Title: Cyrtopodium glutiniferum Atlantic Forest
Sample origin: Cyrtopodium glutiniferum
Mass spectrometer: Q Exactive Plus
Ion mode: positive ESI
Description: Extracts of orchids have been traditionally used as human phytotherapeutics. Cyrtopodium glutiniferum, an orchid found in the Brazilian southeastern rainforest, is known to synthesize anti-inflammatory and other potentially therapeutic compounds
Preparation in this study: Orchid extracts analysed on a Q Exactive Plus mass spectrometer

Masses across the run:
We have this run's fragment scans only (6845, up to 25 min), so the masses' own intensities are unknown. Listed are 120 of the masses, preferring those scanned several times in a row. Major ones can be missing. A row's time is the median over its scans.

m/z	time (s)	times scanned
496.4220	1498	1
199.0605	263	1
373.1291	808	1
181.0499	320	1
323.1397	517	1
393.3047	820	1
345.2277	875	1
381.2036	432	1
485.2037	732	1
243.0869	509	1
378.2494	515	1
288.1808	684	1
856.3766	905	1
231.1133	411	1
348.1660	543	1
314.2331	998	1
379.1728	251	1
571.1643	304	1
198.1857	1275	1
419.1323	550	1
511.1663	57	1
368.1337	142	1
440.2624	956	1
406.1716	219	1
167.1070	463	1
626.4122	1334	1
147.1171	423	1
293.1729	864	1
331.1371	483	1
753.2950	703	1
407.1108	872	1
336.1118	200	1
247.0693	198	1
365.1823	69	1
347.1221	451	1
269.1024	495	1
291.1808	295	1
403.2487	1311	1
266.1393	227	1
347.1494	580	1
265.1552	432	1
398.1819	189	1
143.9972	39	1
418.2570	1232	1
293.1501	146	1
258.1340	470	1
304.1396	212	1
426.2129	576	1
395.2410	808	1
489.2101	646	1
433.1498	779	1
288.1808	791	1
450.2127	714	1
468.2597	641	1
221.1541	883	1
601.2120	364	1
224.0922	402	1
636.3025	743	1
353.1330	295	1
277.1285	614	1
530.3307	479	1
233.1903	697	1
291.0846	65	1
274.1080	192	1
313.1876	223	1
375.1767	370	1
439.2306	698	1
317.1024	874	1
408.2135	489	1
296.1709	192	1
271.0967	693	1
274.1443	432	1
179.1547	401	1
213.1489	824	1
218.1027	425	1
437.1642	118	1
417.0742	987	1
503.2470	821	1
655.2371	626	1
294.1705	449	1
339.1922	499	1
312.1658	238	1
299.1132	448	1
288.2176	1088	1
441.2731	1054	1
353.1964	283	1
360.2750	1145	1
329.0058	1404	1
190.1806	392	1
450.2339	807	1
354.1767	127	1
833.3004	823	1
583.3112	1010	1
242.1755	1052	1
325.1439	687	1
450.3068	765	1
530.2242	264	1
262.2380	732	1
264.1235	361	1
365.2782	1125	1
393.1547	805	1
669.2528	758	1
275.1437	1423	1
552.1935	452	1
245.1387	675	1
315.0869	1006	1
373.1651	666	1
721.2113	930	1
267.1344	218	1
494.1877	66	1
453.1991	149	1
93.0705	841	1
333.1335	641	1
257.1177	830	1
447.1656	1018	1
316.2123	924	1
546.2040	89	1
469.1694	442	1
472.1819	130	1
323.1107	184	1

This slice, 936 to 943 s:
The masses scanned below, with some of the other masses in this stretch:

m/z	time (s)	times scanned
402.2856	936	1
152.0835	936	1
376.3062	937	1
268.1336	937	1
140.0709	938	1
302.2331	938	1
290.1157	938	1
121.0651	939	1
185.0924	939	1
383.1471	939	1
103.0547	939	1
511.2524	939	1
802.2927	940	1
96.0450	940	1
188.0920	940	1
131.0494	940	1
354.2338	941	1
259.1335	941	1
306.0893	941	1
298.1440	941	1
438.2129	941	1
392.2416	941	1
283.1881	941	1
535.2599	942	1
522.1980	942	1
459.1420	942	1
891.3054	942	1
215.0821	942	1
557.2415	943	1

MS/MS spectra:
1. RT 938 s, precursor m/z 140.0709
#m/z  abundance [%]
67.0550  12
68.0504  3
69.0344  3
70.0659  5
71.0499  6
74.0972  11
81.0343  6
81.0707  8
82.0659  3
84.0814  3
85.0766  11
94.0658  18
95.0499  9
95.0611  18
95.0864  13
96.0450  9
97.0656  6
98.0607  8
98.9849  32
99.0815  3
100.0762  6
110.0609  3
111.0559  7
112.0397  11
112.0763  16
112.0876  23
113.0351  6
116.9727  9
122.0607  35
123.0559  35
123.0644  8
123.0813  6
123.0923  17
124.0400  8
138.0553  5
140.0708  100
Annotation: Composition C7H10NO2+; not identified further.

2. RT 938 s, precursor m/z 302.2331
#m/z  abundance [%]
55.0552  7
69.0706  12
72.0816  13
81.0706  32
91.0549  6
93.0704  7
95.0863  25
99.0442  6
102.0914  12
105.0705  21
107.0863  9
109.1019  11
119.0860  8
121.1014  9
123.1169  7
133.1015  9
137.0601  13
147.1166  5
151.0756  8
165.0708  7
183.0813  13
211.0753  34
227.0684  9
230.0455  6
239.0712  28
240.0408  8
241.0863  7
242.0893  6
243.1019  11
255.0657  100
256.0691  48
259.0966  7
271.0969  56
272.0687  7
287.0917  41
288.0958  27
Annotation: Ion formula probably C16H32NO4+. This ion alone may not settle the call. Much of the strong signal is not assigned to this ion.

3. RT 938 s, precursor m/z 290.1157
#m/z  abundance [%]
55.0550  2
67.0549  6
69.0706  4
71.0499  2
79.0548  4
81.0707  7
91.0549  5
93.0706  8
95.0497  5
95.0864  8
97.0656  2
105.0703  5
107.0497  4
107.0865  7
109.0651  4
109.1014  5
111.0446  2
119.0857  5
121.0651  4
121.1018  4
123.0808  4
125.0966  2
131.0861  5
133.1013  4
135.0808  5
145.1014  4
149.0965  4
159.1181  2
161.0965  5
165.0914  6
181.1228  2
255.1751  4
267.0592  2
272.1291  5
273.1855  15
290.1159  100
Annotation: Composition C17H17NNaO2+; not identified further. This ion alone may not settle the call.
Peaks: 290.1159: C17H17NNaO2+ (precursor); 165.0914: C10H13O2+; 161.0965: C11H13O+; 159.1181: C12H15+; 149.0965: C10H13O+; 145.1014: C11H13+; 135.0808: C9H11O+; 133.1013: C10H13+; 131.0861: C10H11+; 125.0966: C8H13O+; 123.0808: C8H11O+; 121.1018: C9H13+; 121.0651: C8H9O+; 119.0857: C9H11+; 111.0446: C6H7O2+; 109.1014: C8H13+; 109.0651: C7H9O+; 107.0865: C8H11+; 107.0497: C7H7O+; 105.0703: C8H9+; 97.0656: C6H9O+; 95.0864: C7H11+; 95.0497: C6H7O+; 93.0706: C7H9+; 91.0549: C7H7+; 81.0707: C6H9+; 79.0548: C6H7+; 71.0499: C4H7O+; 69.0706: C5H9+; 67.0549: C5H7+; 55.0550: C4H7+

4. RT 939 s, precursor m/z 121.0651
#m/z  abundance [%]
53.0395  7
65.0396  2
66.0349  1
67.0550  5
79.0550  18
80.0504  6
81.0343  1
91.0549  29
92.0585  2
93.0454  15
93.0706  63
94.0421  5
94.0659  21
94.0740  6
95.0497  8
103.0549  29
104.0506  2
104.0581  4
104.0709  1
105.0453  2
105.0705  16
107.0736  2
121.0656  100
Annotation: Composition C8H9O+; not identified further.
Peaks: 121.0656: C8H9O+ (precursor); 103.0549: C8H7+ (loss of H2O); 95.0497: C6H7O+ (loss of C2H2); 93.0706: C7H9+ (loss of CO); 91.0549: C7H7+ (loss of CH2O); 79.0550: C6H7+ (loss of C2H2O); 67.0550: C5H7+ (loss of C3H2O); 53.0395: C4H5+ (loss of C4H4O)

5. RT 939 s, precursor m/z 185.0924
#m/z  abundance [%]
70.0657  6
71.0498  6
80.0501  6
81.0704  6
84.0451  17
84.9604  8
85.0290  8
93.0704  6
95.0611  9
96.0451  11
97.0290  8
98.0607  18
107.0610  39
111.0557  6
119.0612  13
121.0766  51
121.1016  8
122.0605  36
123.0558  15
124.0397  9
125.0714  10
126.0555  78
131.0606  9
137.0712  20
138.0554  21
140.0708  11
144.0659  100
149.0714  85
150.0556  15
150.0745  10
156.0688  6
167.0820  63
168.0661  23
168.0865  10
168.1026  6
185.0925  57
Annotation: Composition C8H13N2O3+; not identified further.
Peaks: 185.0925: C8H13N2O3+ (precursor); 168.0661: C8H10NO3+ (loss of NH3); 167.0820: C8H11N2O2+ (loss of H2O); 150.0556: C8H8NO2+ (loss of H2O + NH3); 149.0714: C8H9N2O+ (loss of 2 H2O); 144.0659: C6H10NO3+ (loss of C2H3N); 140.0708: C7H10NO2+ (loss of CH3NO); 138.0554: C7H8NO2+ (loss of CH5NO); 137.0712: C7H9N2O+ (loss of CH4O2); 131.0606: C8H7N2+ (loss of 3 H2O); 126.0555: C6H8NO2+ (loss of C2H5NO); 125.0714: C6H9N2O+ (loss of C2H4O2); 124.0397: C6H6NO2+ (loss of C2H7NO); 123.0558: C6H7N2O+ (loss of C2H6O2); 122.0605: C7H8NO+ (loss of CH5NO2); 121.0766: C7H9N2+ (loss of CH2O2 + H2O); 119.0612: C7H7N2+; 111.0557: C5H7N2O+ (loss of C3H6O2); 107.0610: C6H7N2+ (loss of C2H6O3); 98.0607: C5H8NO+ (loss of C3H5NO2); 97.0290: C5H5O2+ (loss of C3H8N2O); 96.0451: C5H6NO+ (loss of C3H7NO2); 95.0611: C5H7N2+ (loss of C3H6O3); 93.0704: C7H9+ (loss of CH4N2O3); 85.0290: C4H5O2+; 84.0451: C4H6NO+; 81.0704: C6H9+; 80.0501: C5H6N+; 71.0498: C4H7O+; 70.0657: C4H8N+

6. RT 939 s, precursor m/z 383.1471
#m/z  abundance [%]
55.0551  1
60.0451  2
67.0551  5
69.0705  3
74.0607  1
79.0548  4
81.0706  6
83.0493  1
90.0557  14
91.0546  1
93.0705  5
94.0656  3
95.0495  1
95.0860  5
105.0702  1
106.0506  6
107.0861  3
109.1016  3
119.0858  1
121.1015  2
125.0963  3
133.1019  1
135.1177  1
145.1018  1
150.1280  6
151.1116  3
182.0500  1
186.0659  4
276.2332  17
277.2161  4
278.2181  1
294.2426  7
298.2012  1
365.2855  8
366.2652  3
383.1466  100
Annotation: Likely formula C20H24O6 ([M+Na]+, ion C20H24NaO6+).

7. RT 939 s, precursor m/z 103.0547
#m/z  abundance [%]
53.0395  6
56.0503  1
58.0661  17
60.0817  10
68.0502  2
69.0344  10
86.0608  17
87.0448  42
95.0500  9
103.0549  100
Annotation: Composition C8H7+; not identified further. May be an in-source fragment.

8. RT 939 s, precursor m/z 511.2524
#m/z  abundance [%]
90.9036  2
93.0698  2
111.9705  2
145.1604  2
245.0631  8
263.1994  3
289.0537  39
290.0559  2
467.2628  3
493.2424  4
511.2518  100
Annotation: Likely formula C24H40O10 ([M+Na]+, ion C24H40NaO10+).
Peaks: 511.2518: C24H40NaO10+ (precursor); 493.2424: C24H38NaO9+ (loss of H2O); 467.2628: C23H40NaO8+ (loss of CO2); 289.0537: C9H14NaO9+; 263.1994: C15H28NaO2+; 145.1604: C9H21O+; 93.0698: C7H9+

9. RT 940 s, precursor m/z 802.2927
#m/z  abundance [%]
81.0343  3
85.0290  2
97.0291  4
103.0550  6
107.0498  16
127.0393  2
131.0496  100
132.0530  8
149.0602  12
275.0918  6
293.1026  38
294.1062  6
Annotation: Likely formula C39H44O17 ([M+NH4]+, ion C39H48NO17+).
Peaks: 293.1026: C15H17O6+; 149.0602: C9H9O2+; 131.0496: C9H7O+; 107.0498: C7H7O+; 103.0550: C8H7+

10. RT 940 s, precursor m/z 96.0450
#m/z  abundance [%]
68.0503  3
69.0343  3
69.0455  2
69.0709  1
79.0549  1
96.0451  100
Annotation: Ion formula probably C5H6NO+.
Peaks: 96.0451: C5H6NO+ (precursor); 69.0343: C4H5O+ (loss of HCN); 68.0503: C4H6N+ (loss of CO)

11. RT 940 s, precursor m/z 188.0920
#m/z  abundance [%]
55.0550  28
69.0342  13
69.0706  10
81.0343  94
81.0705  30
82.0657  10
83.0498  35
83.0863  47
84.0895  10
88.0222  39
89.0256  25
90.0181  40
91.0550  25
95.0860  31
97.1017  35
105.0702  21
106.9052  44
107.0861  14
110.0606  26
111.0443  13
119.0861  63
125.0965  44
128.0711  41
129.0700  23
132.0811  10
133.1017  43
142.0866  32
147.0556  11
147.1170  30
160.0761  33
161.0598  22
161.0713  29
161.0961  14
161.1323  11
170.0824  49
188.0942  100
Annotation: Composition C8H14NO4+; not identified further.
Peaks: 188.0942: C8H14NO4+ (precursor); 170.0824: C8H12NO3+ (loss of H2O); 142.0866: C7H12NO2+ (loss of CH2O2); 128.0711: C6H10NO2+ (loss of C2H4O2); 111.0443: C6H7O2+ (loss of C2H7NO2); 110.0606: C6H8NO+ (loss of C2H6O3); 97.1017: C7H13+ (loss of CHNO4); 95.0860: C7H11+ (loss of CH3NO4); 91.0550: C7H7+; 90.0181: C2H4NO3+ (loss of C6H10O); 83.0863: C6H11+; 83.0498: C5H7O+; 82.0657: C5H8N+; 81.0705: C6H9+; 81.0343: C5H5O+; 69.0706: C5H9+; 69.0342: C4H5O+; 55.0550: C4H7+

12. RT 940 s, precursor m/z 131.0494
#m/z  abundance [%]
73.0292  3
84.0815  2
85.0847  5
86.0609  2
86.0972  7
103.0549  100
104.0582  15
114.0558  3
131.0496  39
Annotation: Composition C9H7O+; not identified further. May be an in-source fragment.
Peaks: 131.0496: C9H7O+ (precursor); 103.0549: C8H7+ (loss of CO)

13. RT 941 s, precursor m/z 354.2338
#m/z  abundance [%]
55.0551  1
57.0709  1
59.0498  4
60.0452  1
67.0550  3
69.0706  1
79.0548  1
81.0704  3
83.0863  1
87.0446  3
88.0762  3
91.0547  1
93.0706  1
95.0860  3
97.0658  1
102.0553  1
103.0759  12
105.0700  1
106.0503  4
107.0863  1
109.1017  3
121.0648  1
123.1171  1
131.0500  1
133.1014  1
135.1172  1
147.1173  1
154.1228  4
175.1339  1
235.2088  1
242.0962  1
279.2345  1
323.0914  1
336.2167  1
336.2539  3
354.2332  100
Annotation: Small ions: 147.1173 C11H15+, 135.1172 C10H15+, 133.1014 C10H13+, 123.1171 C9H15+, 109.1017 C8H13+, 107.0863 C8H11+, 106.0503 C3H8NO3+, 105.0700 C8H9+, 103.0759 C5H11O2+, 102.0553 C4H8NO2+, 97.0658 C6H9O+, 95.0860 C7H11+, 93.0706 C7H9+, 91.0547 C7H7+, 88.0762 C4H10NO+, 87.0446 C4H7O2+, 83.0863 C6H11+, 81.0704 C6H9+, 79.0548 C6H7+, 69.0706 C5H9+, 67.0550 C5H7+, 60.0452 C2H6NO+, 59.0498 C3H7O+.

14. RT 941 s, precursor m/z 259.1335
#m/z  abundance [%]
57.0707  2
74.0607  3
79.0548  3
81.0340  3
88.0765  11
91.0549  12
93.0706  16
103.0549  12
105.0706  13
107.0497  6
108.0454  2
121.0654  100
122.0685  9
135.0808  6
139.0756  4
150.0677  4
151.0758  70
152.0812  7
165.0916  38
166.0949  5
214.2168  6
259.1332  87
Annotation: Likely formula C16H18O3 ([M+H]+, ion C16H19O3+).
Peaks: 259.1332: C16H19O3+ (precursor); 165.0916: C10H13O2+ (loss of C6H6O); 151.0758: C9H11O2+; 139.0756: C8H11O2+; 135.0808: C9H11O+; 121.0654: C8H9O+; 107.0497: C7H7O+; 105.0706: C8H9+; 103.0549: C8H7+; 93.0706: C7H9+; 91.0549: C7H7+

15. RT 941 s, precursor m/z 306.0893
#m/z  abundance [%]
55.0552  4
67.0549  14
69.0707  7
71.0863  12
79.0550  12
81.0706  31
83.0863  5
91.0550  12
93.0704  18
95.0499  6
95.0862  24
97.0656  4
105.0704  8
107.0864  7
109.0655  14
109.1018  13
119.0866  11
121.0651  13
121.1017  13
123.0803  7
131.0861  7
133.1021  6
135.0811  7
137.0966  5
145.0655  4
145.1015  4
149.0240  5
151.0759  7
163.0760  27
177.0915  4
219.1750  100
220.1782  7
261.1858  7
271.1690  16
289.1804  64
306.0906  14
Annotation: Ion formula probably C17H17KNO2+. This ion alone may not settle the call.
Peaks: 306.0906: C17H17KNO2+ (precursor); 177.0915: C11H13O2+; 163.0760: C10H11O2+; 151.0759: C9H11O2+; 145.1015: C11H13+; 145.0655: C10H9O+; 137.0966: C9H13O+; 135.0811: C9H11O+; 133.1021: C10H13+; 131.0861: C10H11+; 123.0803: C8H11O+; 121.1017: C9H13+; 121.0651: C8H9O+; 119.0866: C9H11+; 109.1018: C8H13+; 109.0655: C7H9O+; 107.0864: C8H11+; 105.0704: C8H9+; 97.0656: C6H9O+; 95.0862: C7H11+; 95.0499: C6H7O+; 93.0704: C7H9+; 91.0550: C7H7+; 83.0863: C6H11+; 81.0706: C6H9+; 79.0550: C6H7+; 71.0863: C5H11+; 69.0707: C5H9+; 67.0549: C5H7+; 55.0552: C4H7+

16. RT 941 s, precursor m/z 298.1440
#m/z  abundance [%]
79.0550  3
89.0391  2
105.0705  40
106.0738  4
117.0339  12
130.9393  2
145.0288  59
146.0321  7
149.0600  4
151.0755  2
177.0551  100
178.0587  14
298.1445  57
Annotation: Composition C18H20NO3+; not identified further.
Peaks: 298.1445: C18H20NO3+ (precursor); 177.0551: C10H9O3+; 145.0288: C9H5O2+; 117.0339: C8H5O+; 105.0705: C8H9+

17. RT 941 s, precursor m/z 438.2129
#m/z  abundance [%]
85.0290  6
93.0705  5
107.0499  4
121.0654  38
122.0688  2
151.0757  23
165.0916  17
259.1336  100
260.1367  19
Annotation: Likely formula C22H28O8 ([M+NH4]+, ion C22H32NO8+).
Peaks: 259.1336: C16H19O3+; 165.0916: C10H13O2+; 151.0757: C9H11O2+; 121.0654: C8H9O+; 107.0499: C7H7O+; 93.0705: C7H9+; 85.0290: C4H5O2+
Structure candidates for C22H28O8 [M+NH4]+, most likely first: COc1cc(CCc2cccc(OC3OC(CO)C(O)C(O)C3O)c2)cc(OC)c1 (in silico) (6%); COc1ccc(CCc2cccc(OC3OC(CO)C(O)C(O)C3O)c2)cc1OC (6%); something else (88%)

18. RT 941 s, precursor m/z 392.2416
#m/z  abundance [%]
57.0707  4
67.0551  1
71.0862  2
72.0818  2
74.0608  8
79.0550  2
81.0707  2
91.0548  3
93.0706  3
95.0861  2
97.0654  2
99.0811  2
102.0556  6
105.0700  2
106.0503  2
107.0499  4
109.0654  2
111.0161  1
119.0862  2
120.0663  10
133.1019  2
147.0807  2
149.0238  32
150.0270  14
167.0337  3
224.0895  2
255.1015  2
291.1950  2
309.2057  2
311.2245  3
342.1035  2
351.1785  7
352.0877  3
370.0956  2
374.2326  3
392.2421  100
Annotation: Ion formula probably C20H35NNaO5+. This ion alone may not settle the call.
Peaks: 392.2421: C20H35NNaO5+ (precursor); 374.2326: C20H33NNaO4+ (loss of H2O); 309.2057: C16H30NaO4+ (loss of C4H5NO); 291.1950: C16H28NaO3+; 224.0895: C9H15NNaO4+; 149.0238: C8H5O3+; 147.0807: C10H11O+; 133.1019: C10H13+; 120.0663: C4H10NO3+; 119.0862: C9H11+; 109.0654: C7H9O+; 107.0499: C7H7O+; 106.0503: C3H8NO3+; 105.0700: C8H9+; 102.0556: C4H8NO2+; 99.0811: C6H11O+; 97.0654: C6H9O+; 95.0861: C7H11+; 93.0706: C7H9+; 91.0548: C7H7+; 81.0707: C6H9+; 79.0550: C6H7+; 74.0608: C3H8NO+; 72.0818: C4H10N+; 71.0862: C5H11+; 67.0551: C5H7+; 57.0707: C4H9+

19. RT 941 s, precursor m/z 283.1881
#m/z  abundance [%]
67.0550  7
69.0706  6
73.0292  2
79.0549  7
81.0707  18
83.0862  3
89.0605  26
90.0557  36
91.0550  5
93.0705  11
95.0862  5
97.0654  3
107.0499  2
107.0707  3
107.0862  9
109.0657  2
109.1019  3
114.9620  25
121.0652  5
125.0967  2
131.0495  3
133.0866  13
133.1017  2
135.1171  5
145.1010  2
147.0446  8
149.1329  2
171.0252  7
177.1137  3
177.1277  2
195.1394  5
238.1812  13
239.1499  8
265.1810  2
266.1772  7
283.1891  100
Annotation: Ion formula probably C14H28NaO4+.
Peaks: 283.1891: C14H28NaO4+ (precursor); 195.1394: C12H19O2+; 177.1277: C12H17O+; 149.1329: C11H17+; 145.1010: C11H13+; 135.1171: C10H15+; 133.1017: C10H13+; 125.0967: C8H13O+; 121.0652: C8H9O+; 109.1019: C8H13+; 109.0657: C7H9O+; 107.0862: C8H11+; 107.0707: C4H11O3+; 107.0499: C7H7O+; 97.0654: C6H9O+; 95.0862: C7H11+; 93.0705: C7H9+; 91.0550: C7H7+; 83.0862: C6H11+; 81.0707: C6H9+; 79.0549: C6H7+; 73.0292: C3H5O2+; 69.0706: C5H9+; 67.0550: C5H7+

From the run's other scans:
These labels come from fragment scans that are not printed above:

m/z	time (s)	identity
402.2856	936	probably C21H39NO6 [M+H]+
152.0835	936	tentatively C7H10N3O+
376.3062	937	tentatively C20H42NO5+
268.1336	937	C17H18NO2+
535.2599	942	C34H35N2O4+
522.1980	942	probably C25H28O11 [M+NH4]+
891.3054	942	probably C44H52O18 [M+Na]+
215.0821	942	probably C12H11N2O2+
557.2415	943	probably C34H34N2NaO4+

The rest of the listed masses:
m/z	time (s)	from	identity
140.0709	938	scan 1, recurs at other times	probably C7H10NO2+ (perhaps background, or a peak's tail)
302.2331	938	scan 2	tentatively C16H32NO4+ (the spectrum may be mixed)
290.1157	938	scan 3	probably C17H17NNaO2+
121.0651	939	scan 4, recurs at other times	C8H9O+ (perhaps background, or a peak's tail)
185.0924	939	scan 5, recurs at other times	C8H13N2O3+ (perhaps background, or a peak's tail)
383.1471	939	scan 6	probably C20H24O6 [M+Na]+
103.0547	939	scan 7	probably C8H7+
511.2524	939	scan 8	probably C24H40O10 [M+Na]+
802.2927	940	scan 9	probably C39H44O17 [M+NH4]+
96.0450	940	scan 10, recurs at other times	tentatively C5H6NO+ (perhaps background, or a peak's tail)
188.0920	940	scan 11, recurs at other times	C8H14NO4+ (perhaps background, or a peak's tail)
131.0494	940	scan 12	C9H7O+
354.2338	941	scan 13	not assigned
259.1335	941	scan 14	probably C16H18O3 [M+H]+
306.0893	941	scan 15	tentatively C17H17KNO2+
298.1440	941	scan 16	C18H20NO3+
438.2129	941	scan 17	probably C22H28O8 [M+NH4]+
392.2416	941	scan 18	tentatively C20H35NNaO5+
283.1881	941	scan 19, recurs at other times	tentatively C14H28NaO4+ (perhaps background, or a peak's tail)
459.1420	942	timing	probably [M+K]+ of the molecule that gives 438.2129 (C22H28O8)

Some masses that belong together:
- At 941 s, 2 masses probably come from one molecule, C22H28O8: 438.2129 [M+NH4]+ and 459.1420 [M+K]+.